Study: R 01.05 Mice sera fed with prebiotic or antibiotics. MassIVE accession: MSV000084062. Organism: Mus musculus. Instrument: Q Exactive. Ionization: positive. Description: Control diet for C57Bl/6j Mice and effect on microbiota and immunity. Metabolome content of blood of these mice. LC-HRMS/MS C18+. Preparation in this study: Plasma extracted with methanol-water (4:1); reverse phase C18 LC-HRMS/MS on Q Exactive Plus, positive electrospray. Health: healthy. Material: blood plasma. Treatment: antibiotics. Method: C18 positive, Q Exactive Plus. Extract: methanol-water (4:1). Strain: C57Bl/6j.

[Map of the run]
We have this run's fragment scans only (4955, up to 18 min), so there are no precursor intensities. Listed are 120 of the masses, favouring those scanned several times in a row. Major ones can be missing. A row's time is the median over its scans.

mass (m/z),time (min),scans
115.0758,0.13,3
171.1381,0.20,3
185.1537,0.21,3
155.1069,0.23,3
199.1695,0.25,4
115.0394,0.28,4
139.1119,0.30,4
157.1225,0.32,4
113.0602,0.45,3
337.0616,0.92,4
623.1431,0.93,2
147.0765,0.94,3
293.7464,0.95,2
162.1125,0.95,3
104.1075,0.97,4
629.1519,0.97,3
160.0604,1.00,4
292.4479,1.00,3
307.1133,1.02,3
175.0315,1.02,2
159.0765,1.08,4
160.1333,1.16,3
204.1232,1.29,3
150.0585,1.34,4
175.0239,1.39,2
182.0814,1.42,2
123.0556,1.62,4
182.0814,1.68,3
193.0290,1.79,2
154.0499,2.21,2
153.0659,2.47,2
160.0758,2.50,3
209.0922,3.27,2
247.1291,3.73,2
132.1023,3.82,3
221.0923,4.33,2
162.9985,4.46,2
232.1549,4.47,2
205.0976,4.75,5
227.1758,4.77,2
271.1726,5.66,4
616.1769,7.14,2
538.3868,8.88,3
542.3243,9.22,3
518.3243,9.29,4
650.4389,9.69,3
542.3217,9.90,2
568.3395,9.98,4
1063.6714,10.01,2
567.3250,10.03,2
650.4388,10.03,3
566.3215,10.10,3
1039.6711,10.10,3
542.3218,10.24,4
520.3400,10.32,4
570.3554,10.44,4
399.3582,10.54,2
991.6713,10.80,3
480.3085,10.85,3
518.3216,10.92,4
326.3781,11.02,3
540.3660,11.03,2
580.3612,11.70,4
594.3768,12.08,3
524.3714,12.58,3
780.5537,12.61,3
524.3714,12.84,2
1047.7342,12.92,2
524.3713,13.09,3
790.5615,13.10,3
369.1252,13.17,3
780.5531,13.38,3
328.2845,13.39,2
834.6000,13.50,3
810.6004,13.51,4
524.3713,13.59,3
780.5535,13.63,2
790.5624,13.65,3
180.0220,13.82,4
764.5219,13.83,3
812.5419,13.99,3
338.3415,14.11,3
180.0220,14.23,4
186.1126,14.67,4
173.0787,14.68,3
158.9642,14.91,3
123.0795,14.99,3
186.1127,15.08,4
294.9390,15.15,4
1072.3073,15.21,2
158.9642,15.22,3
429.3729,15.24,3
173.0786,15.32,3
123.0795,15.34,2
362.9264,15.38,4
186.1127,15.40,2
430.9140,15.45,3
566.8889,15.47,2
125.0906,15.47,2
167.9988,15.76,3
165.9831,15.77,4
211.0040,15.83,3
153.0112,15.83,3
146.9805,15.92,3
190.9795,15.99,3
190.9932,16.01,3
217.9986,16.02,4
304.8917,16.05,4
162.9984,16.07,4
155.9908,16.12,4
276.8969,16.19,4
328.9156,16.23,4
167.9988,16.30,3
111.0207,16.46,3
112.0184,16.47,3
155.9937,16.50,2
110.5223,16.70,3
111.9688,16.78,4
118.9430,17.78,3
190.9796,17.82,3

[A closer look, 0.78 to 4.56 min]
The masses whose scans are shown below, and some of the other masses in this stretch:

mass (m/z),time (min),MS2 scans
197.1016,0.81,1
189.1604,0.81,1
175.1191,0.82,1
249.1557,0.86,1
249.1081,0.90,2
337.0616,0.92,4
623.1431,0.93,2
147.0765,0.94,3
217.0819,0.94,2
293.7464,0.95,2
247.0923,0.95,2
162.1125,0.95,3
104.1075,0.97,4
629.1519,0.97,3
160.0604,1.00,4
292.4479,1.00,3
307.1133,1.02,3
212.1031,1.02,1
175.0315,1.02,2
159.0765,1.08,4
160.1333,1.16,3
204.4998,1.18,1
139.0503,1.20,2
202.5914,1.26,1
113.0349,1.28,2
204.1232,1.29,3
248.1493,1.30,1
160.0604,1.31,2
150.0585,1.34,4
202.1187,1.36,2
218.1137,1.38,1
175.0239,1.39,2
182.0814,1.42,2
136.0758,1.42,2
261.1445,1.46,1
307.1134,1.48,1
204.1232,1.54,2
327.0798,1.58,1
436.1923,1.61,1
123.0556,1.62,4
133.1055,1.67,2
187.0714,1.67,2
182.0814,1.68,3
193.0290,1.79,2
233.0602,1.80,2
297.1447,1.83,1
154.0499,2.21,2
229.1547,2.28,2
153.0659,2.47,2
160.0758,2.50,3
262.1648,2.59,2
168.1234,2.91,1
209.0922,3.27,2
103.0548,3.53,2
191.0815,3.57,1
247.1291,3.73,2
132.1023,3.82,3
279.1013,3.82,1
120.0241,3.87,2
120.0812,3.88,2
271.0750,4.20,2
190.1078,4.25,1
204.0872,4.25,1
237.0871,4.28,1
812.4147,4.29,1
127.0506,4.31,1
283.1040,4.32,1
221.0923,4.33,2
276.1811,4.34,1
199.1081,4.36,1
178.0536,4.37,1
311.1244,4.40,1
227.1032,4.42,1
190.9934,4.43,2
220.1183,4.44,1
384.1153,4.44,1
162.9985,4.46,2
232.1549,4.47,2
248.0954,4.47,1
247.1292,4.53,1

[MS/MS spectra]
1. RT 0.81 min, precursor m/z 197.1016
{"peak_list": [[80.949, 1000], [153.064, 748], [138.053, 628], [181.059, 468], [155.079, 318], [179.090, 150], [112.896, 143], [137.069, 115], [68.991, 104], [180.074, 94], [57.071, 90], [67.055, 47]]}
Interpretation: Ion C6H14N4NaO2+, likely [M+Na]+ of C6H14N4O2; structure open. Confidence 0.84.
Fragment ions: 180.074 C6H11N3NaO2+; 179.090 C6H12N4NaO+; 155.079 C5H12N2NaO2+; 153.064 C5H10N2NaO2+; 138.053 C5H9NNaO2+; 137.069 C5H10N2NaO+; 57.071 C4H9+
Structure candidates for C6H14N4O2 [M+Na]+, most likely first: Arginine, NC(N)=NCCCC(N)C(=O)O (0.13); none of these (0.87)

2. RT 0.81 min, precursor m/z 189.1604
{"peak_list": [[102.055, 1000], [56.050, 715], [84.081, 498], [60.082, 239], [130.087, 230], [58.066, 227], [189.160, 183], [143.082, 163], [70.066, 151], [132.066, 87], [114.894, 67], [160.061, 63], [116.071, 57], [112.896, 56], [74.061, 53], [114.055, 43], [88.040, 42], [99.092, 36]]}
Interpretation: Composition C9H21N2O2+; not identified further. Confidence 1.00.
Fragment ions: 189.160 precursor; 130.087 C6H12NO2+; 116.071 C5H10NO2+; 102.055 C4H8NO2+; 88.040 C3H6NO2+; 84.081 C5H10N+; 74.061 C3H8NO+; 70.066 C4H8N+; 60.082 C3H10N+; 58.066 C3H8N+; 56.050 C3H6N+
Structure candidates for C9H20N2O2 [M+H]+, most likely first: Nepsilon,nepsilon,nepsilon-trimethyllysine, C[N+](C)(C)CCCCC(N)C(=O)[O-] (0.24); none of these (0.76)

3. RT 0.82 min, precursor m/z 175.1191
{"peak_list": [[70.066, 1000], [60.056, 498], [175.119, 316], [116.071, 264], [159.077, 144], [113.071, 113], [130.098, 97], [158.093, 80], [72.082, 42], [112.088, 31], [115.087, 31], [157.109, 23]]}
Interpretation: Elutes with scan 1, and together they fit one molecule, C6H14N4O2, as [M+Na]+ there and [M+H]+ here. C6H14N4O2, seen as [M+H]+. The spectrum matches Arginine, N=C(N)NCCCC(N)C(=O)O (MSI level 2).
Fragment ions: 175.119 precursor; 158.093 C6H12N3O2+; 130.098 C5H12N3O+; 116.071 C5H10NO2+; 115.087 C5H11N2O+; 112.088 C5H10N3+; 72.082 C4H10N+; 70.066 C4H8N+

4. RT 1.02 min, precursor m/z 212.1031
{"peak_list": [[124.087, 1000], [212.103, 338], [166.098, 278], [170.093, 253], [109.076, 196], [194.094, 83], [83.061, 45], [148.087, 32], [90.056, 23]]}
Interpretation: Tentatively N-Acetyl-1-methyl-histidine, CC(=O)NC(Cc1cn(C)cn1)C(=O)O (C9H13N3O3, [M+H]+). Confidence 0.52.
Fragment ions: 212.103 precursor; 194.094 C9H12N3O2+; 170.093 C7H12N3O2+; 166.098 C8H12N3O+; 124.087 C6H10N3+; 109.076 C6H9N2+; 83.061 C4H7N2+
Structure candidates for C9H13N3O3 [M+H]+, most likely first: N-Acetyl-1-methyl-histidine, CC(=O)NC(Cc1cn(C)cn1)C(=O)O (0.52); N-Acetyl-3-methylhistidine, CC(=O)NC(Cc1cncn1C)C(=O)O (0.05); none of these (0.43)

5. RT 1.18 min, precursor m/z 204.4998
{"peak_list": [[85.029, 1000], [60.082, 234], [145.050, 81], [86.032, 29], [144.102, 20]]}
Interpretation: Formula: undetermined. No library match.

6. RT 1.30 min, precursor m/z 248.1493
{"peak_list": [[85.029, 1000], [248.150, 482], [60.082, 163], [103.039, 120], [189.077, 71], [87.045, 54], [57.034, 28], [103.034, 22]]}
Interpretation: CAR 4:0;O, C11H21NO5, [M+H]+; acylcarnitine by its class-specific fragments. The places of the oxygens and of any double bond are not determined.
Fragment ions: 248.150 precursor; 189.077 C8H13O5+; 103.039 C4H7O3+; 87.045 C4H7O2+; 85.029 C4H5O2+; 60.082 C3H10N+

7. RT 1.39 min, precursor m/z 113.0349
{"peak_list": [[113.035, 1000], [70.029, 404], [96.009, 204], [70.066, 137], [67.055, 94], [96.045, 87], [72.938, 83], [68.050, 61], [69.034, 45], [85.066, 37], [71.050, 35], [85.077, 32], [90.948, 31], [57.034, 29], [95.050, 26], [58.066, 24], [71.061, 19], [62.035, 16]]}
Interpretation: Ion C4H5N2O2+, likely [M+H]+ of C4H4N2O2; structure open. Confidence 0.99.
Fragment ions: 113.035 precursor; 96.009 C4H2NO2+; 70.029 C3H4NO+; 57.034 C3H5O+
Structure candidates for C4H4N2O2 [M+H]+, most likely first: Uracil, O=c1cc[nH]c(=O)[nH]1 (0.38); none of these (0.62)

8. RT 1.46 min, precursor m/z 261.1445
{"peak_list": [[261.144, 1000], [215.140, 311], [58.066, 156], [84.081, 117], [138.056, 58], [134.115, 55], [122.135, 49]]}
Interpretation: Composition C11H21N2O5+; not identified further. Confidence 0.99. Class: Carboxylic acids and derivatives.
Fragment ions: 261.144 precursor; 215.140 C10H19N2O3+; 138.056 C7H8NO2+; 84.081 C5H10N+; 58.066 C3H8N+

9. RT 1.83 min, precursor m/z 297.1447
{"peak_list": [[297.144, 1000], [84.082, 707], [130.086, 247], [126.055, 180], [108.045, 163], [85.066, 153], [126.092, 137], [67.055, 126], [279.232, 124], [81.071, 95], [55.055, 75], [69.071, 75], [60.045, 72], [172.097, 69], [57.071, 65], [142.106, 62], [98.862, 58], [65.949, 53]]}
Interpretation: Composition C14H21N2O5+; not identified further. Confidence 1.00. Class: Carboxylic acids and derivatives.
Fragment ions: 297.144 precursor; 172.097 C8H14NO3+; 130.086 C6H12NO2+; 126.092 C7H12NO+; 126.055 C6H8NO2+; 108.045 C6H6NO+; 85.066 C5H9O+; 84.082 C5H10N+; 81.071 C6H9+; 69.071 C5H9+; 67.055 C5H7+; 60.045 C2H6NO+; 57.071 C4H9+; 55.055 C4H7+
Structure candidates, most likely first: CC(=O)NC(CCCC[n+]1ccc(CO)c(O)c1)C(=O)O as [M]+ (0.10); CC(=O)NC(CCCC[n+]1cc(O)cc(CO)c1)C(=O)O as [M]+ (0.08); CC(=O)NC(CCCC[n+]1cc([O-])ccc1CO)C(=O)O as [M]+ (0.07); none of these (0.75)

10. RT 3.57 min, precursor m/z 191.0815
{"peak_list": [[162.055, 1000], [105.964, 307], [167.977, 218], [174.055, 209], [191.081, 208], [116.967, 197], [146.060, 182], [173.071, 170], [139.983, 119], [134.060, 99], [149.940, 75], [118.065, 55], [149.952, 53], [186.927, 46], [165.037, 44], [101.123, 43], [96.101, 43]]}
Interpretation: Composition C10H11N2O2+; not identified further. Confidence 1.00.
Fragment ions: 191.081 precursor; 174.055 C10H8NO2+; 173.071 C10H9N2O+; 162.055 C9H8NO2+; 146.060 C9H8NO+; 134.060 C8H8NO+; 118.065 C8H8N+

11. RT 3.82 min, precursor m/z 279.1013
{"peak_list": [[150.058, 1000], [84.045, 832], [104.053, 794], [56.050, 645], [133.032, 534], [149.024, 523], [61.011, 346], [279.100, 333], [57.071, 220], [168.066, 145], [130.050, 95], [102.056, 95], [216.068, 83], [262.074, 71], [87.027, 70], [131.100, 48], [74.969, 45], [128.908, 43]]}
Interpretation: gamma-Glutamylmethionine, C10H18N2O5S, [M+H]+, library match (level 2). SMILES N(=C(O)CCC(N)C(=O)O)C(CCSC)C(=O)O.
Fragment ions: 279.100 precursor; 168.066 C8H10NO3+; 150.058 C5H12NO2S+; 133.032 C5H9O2S+; 130.050 C5H8NO3+; 104.053 C4H10NS+; 102.056 C4H8NO2+; 87.027 C4H7S+; 84.045 C4H6NO+; 61.011 C2H5S+; 56.050 C3H6N+

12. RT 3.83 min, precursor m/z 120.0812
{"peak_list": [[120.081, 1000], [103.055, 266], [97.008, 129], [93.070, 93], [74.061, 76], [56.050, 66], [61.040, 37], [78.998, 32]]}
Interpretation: Composition C8H10N+; not identified further. Confidence 1.00.
Fragment ions: 120.081 precursor; 103.055 C8H7+; 93.070 C7H9+; 56.050 C3H6N+

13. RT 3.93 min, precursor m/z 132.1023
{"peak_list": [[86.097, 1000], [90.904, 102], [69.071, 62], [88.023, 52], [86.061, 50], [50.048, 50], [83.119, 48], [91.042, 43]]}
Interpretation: Ion C6H14NO2+, likely [M+H]+ of C6H13NO2; structure open. Confidence 0.95. Class: Carboxylic acids and derivatives.
Fragment ions: 86.097 C5H12N+; 86.061 C4H8NO+; 69.071 C5H9+
Structure candidates for C6H13NO2 [M+H]+, most likely first: 2-(propylamino)propanoic acid, CCCNC(C)C(=O)O (0.06); Leucine, CC(C)CC(N)C(=O)O (0.06); none of these (0.88)

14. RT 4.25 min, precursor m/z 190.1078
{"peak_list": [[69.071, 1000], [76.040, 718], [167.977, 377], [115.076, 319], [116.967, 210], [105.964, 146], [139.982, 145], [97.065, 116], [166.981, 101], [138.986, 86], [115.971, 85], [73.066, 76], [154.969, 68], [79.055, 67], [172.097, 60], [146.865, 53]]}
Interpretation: Composition C8H16NO4+; not identified further. Confidence 1.00.
Fragment ions: 172.097 C8H14NO3+; 115.076 C6H11O2+; 97.065 C6H9O+; 79.055 C6H7+; 76.040 C2H6NO2+; 73.066 C4H9O+; 69.071 C5H9+

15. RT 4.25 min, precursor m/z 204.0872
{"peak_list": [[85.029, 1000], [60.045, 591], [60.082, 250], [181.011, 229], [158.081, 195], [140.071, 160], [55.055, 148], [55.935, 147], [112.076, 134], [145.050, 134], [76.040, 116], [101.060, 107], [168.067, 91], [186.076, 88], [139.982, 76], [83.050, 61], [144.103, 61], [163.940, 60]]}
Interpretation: Composition C8H14NO5+; not identified further. Confidence 0.95.
Fragment ions: 168.067 C8H10NO3+; 158.081 C7H12NO3+; 145.050 C6H9O4+; 140.071 C7H10NO2+; 112.076 C6H10NO+; 101.060 C5H9O2+; 85.029 C4H5O2+; 83.050 C5H7O+; 76.040 C2H6NO2+; 60.082 C3H10N+; 60.045 C2H6NO+; 55.055 C4H7+
Structure candidates for C8H13NO5 [M+H]+, most likely first: Adipoylglycine, O=C(O)CCCCC(=O)NCC(=O)O (0.10); none of these (0.90)

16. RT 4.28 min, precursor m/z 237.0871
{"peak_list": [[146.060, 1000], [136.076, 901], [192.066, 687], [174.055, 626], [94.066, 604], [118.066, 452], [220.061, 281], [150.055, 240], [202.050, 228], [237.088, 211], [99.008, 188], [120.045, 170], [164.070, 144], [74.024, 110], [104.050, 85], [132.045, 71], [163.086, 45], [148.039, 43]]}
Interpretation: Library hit: Formylkynurenine; C11H12N2O4; [M+H]+; NC(CC(=O)c1ccccc1NC=O)C(=O)O.
Fragment ions: 237.088 precursor; 220.061 C11H10NO4+; 202.050 C11H8NO3+; 192.066 C10H10NO3+; 174.055 C10H8NO2+; 164.070 C9H10NO2+; 163.086 C9H11N2O+; 150.055 C8H8NO2+; 148.039 C8H6NO2+; 146.060 C9H8NO+; 136.076 C8H10NO+; 132.045 C8H6NO+; 120.045 C7H6NO+; 118.066 C8H8N+; 104.050 C7H6N+; 99.008 C4H3O3+; 94.066 C6H8N+; 74.024 C2H4NO2+

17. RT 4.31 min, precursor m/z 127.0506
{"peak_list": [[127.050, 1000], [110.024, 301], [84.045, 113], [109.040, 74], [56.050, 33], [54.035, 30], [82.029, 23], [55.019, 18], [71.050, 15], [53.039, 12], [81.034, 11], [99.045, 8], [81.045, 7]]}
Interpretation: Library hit: Thymine; C5H6N2O2; [M+H]+; Cc1cnc(O)nc1O.
Fragment ions: 127.050 precursor; 110.024 C5H4NO2+; 109.040 C5H5N2O+; 84.045 C4H6NO+; 82.029 C4H4NO+; 81.045 C4H5N2+; 56.050 C3H6N+; 54.035 C3H4N+

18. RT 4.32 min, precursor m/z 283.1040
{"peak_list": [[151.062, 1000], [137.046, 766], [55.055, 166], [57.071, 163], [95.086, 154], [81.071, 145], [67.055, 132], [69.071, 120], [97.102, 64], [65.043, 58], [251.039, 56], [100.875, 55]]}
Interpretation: Ion C11H15N4O5+, likely [M+H]+ of C11H14N4O5; structure open. Confidence 0.87.
Fragment ions: 151.062 C6H7N4O+; 137.046 C5H5N4O+; 97.102 C7H13+; 95.086 C7H11+; 81.071 C6H9+; 69.071 C5H9+; 67.055 C5H7+; 57.071 C4H9+; 55.055 C4H7+
Structure candidates for C11H14N4O5 [M+H]+, most likely first: 6-O-methylinosine, COc1ncnc2c1ncn2C1OC(CO)C(O)C1O (0.18); 1-Methylinosine, Cn1cnc2c(ncn2C2OC(CO)C(O)C2O)c1=O (0.03); none of these (0.79)

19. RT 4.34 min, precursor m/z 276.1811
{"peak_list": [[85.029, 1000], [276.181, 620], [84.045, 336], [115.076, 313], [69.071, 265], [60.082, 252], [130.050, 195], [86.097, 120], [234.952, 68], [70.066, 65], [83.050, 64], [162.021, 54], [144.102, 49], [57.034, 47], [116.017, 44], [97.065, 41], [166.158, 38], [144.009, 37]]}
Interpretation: Fragments are those of a acylcarnitine. Mass fits CAR 6:0;O, C13H25NO5, as [M+H]+.
Fragment ions: 276.181 precursor; 144.102 C7H14NO2+; 130.050 C5H8NO3+; 115.076 C6H11O2+; 97.065 C6H9O+; 86.097 C5H12N+; 85.029 C4H5O2+; 84.045 C4H6NO+; 83.050 C5H7O+; 70.066 C4H8N+; 69.071 C5H9+; 60.082 C3H10N+; 57.034 C3H5O+

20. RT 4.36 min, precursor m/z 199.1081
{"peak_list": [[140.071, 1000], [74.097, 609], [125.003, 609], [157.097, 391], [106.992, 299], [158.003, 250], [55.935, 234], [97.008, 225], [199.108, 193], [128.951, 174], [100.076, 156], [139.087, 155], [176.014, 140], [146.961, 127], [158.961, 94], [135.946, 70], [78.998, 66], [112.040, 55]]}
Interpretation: Composition C9H15N2O3+; not identified further. Another ion of the same compound would help confirm this. Confidence 0.91.
Fragment ions: 199.108 precursor; 157.097 C7H13N2O2+; 140.071 C7H10NO2+; 139.087 C7H11N2O+; 112.040 C5H6NO2+; 100.076 C5H10NO+; 74.097 C4H12N+

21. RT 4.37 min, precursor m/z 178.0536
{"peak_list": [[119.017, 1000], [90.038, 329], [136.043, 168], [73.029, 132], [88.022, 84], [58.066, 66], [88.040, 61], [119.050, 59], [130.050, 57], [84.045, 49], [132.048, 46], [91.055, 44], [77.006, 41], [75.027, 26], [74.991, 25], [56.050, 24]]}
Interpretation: Ion C6H12NO3S+, likely [M+H]+ of C6H11NO3S; structure open. Confidence 0.99. Class: Carboxylic acids and derivatives.
Fragment ions: 136.043 C4H10NO2S+; 132.048 C5H10NOS+; 130.050 C5H8NO3+; 119.017 C4H7O2S+; 90.038 C3H8NS+; 88.040 C3H6NO2+; 88.022 C3H6NS+; 84.045 C4H6NO+; 77.006 C2H5OS+; 73.029 C3H5O2+; 58.066 C3H8N+
Structure candidates for C6H11NO3S [M+H]+, most likely first: N-Acetyl-S-methyl-cysteine, CSCC(NC(C)=O)C(=O)O (0.38); none of these (0.62)

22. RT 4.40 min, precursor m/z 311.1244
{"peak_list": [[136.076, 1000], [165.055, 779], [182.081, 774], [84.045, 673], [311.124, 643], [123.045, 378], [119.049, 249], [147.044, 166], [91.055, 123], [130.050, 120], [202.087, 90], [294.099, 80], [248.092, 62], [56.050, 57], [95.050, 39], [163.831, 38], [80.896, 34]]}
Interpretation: C14H18N2O6, seen as [M+H]+. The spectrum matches Glutamyltyrosine, NC(CCC(=O)NC(Cc1ccc(O)cc1)C(=O)O)C(=O)O (MSI level 2).
Fragment ions: 311.124 precursor; 294.099 C14H16NO6+; 202.087 C12H12NO2+; 182.081 C9H12NO3+; 165.055 C9H9O3+; 147.044 C9H7O2+; 136.076 C8H10NO+ tyrosine immonium; 130.050 C5H8NO3+; 123.045 C7H7O2+; 119.049 C8H7O+; 95.050 C6H7O+; 91.055 C7H7+ benzyl/tropylium; 84.045 C4H6NO+

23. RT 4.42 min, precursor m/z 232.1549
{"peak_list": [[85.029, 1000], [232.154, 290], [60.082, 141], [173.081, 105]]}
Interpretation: CAR 4:0, C11H21NO4, [M+H]+; acylcarnitine by its class-specific fragments.
Fragment ions: 232.154 precursor; 173.081 C8H13O4+; 85.029 C4H5O2+; 60.082 C3H10N+

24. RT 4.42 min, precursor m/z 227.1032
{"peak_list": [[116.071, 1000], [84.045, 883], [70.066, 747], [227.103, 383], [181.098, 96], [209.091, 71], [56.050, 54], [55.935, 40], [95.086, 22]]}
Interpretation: [M+H]+ of PyroGlu-Pro (C10H14N2O4); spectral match. N1(C(=O)C2CCC(=O)N2)CCCC1C(=O)O.
Fragment ions: 227.103 precursor; 181.098 C9H13N2O2+; 116.071 C5H10NO2+; 84.045 C4H6NO+; 70.066 C4H8N+ pyrrolinium (proline/pyrrolidine immonium); 56.050 C3H6N+

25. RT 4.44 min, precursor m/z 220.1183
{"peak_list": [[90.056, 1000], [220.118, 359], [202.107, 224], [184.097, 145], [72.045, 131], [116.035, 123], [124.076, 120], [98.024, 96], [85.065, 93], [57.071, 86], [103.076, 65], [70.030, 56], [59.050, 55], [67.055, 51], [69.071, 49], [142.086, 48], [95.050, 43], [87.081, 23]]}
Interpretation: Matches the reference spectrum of pantothenic acid. Formula C9H17NO5, ion [M+H]+, structure CC(C)(CO)C(O)C(=O)NCCC(=O)O.
Fragment ions: 220.118 precursor; 202.107 C9H16NO4+; 184.097 C9H14NO3+; 142.086 C7H12NO2+; 124.076 C7H10NO+; 116.035 C4H6NO3+; 103.076 C5H11O2+; 98.024 C4H4NO2+; 95.050 C6H7O+; 90.056 C3H8NO2+; 87.081 C5H11O+; 85.065 C5H9O+; 72.045 C3H6NO+; 70.030 C3H4NO+; 69.071 C5H9+; 67.055 C5H7+; 59.050 C3H7O+; 57.071 C4H9+

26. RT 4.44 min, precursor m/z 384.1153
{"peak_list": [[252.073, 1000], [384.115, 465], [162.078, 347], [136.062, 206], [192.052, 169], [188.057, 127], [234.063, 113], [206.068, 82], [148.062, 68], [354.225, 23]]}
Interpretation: [M+H]+, C14H17N5O8, O=C(O)CC(Nc1ncnc2c1ncn2C1OC(CO)C(O)C1O)C(=O)O, S-N6-succinyladenosine [level 2].
Fragment ions: 384.115 precursor; 234.063 C9H8N5O3+; 206.068 C8H8N5O2+; 188.057 C8H6N5O+; 162.078 C7H8N5+; 148.062 C6H6N5+; 136.062 C5H6N5+ protonated adenine

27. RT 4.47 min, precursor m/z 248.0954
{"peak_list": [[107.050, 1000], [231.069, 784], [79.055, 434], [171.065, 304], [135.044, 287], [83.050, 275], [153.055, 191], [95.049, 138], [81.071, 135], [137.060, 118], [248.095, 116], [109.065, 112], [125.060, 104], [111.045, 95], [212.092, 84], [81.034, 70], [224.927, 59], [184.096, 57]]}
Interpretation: Composition C10H18NO4S+; not identified further. Confidence 0.99.
Fragment ions: 248.095 precursor; 231.069 C10H15O4S+; 212.092 C10H14NO4+; 171.065 C8H11O4+; 153.055 C8H9O3+; 137.060 C8H9O2+; 135.044 C8H7O2+; 125.060 C7H9O2+; 111.045 C6H7O2+; 109.065 C7H9O+; 107.050 C7H7O+; 95.049 C6H7O+; 83.050 C5H7O+; 81.071 C6H9+; 81.034 C5H5O+; 79.055 C6H7+

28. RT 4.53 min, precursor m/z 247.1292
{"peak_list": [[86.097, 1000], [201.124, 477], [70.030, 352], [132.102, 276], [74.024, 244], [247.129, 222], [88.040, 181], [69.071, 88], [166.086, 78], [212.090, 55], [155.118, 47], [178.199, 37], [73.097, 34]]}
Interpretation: Ion C10H19N2O5+, likely [M+H]+ of C10H18N2O5; structure open. Confidence 0.98.
Fragment ions: 247.129 precursor; 201.124 C9H17N2O3+; 155.118 C8H15N2O+; 132.102 C6H14NO2+; 88.040 C3H6NO2+; 86.097 C5H12N+; 74.024 C2H4NO2+; 70.030 C3H4NO+; 69.071 C5H9+
Structure candidates for C10H18N2O5 [M+H]+, most likely first: beta-Aspartylleucine, CC(C)CC(NC(=O)CC(N)C(=O)O)C(=O)O (0.43); Asp-Ile, CCC(C)C(NC(=O)C(N)CC(=O)O)C(=O)O (0.03); none of these (0.54)

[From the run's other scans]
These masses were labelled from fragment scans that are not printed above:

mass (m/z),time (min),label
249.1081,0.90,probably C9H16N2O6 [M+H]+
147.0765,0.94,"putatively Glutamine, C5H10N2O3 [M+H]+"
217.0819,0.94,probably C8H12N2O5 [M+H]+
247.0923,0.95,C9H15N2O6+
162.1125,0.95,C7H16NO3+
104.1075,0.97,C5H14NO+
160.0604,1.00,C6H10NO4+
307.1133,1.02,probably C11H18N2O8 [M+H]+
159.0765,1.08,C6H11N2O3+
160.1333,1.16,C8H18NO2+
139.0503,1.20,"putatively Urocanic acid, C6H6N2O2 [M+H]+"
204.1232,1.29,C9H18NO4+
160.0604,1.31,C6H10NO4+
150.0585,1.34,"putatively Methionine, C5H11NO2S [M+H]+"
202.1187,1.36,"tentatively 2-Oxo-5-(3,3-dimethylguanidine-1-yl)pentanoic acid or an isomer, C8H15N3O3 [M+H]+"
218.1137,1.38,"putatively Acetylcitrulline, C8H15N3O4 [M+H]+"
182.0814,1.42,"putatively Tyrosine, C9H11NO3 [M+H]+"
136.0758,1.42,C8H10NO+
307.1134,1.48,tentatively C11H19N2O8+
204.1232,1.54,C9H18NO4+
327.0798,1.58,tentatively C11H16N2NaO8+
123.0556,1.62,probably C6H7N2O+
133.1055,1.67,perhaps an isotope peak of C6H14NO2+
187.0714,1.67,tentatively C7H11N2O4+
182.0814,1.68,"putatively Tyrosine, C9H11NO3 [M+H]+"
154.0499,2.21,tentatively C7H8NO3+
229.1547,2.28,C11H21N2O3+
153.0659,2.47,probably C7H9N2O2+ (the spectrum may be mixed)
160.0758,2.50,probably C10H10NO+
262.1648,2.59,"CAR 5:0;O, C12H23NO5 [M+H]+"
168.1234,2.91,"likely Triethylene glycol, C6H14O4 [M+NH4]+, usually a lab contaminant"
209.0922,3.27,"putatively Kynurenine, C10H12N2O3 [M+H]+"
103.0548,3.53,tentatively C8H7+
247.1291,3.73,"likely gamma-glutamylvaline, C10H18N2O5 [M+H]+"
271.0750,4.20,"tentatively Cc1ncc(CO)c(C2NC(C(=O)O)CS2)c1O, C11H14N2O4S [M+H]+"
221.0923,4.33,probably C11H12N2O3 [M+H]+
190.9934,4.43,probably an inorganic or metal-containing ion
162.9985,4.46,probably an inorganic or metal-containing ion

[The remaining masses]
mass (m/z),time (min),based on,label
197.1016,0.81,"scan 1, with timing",probably [M+Na]+ of the molecule that gives 175.1191 (putatively Arginine)
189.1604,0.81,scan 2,C9H21N2O2+
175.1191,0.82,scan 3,"putatively Arginine, C6H14N4O2 [M+H]+"
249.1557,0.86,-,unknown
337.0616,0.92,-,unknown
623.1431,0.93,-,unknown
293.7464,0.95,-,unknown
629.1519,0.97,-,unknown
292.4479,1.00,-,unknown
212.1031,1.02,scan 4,"tentatively N-Acetyl-1-methyl-histidine, C9H13N3O3 [M+H]+"
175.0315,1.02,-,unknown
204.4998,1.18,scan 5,unknown
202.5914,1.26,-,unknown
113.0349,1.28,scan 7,probably C4H4N2O2 [M+H]+
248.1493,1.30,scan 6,"CAR 4:0;O, C11H21NO5 [M+H]+"
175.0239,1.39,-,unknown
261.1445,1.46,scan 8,C11H21N2O5+
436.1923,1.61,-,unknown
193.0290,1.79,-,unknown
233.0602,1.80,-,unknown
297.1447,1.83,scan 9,C14H21N2O5+
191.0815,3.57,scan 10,C10H11N2O2+
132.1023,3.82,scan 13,probably C6H13NO2 [M+H]+
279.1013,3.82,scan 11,"putatively gamma-Glutamylmethionine, C10H18N2O5S [M+H]+"
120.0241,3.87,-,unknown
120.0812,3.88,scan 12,C8H10N+
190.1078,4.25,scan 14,C8H16NO4+
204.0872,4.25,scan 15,C8H14NO5+
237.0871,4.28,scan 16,"putatively Formylkynurenine, C11H12N2O4 [M+H]+"
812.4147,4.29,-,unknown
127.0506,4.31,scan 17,"putatively Thymine, C5H6N2O2 [M+H]+"
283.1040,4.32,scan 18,probably C11H14N4O5 [M+H]+
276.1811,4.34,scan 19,"CAR 6:0;O, C13H25NO5 [M+H]+"
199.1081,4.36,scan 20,probably C9H15N2O3+
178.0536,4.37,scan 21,probably C6H11NO3S [M+H]+
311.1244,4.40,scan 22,"putatively Glutamyltyrosine, C14H18N2O6 [M+H]+"
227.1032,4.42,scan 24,"putatively PyroGlu-Pro, C10H14N2O4 [M+H]+"
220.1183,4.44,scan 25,"putatively pantothenic acid, C9H17NO5 [M+H]+"
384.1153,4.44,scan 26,"putatively S-N6-succinyladenosine, C14H17N5O8 [M+H]+"
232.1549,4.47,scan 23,"CAR 4:0, C11H21NO4 [M+H]+"
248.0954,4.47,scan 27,C10H18NO4S+
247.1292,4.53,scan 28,probably C10H18N2O5 [M+H]+

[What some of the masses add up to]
- At 0.82 min, 2 masses probably come from one molecule, putatively Arginine (C6H14N4O2): 175.1191 [M+H]+ and 197.1016 [M+Na]+.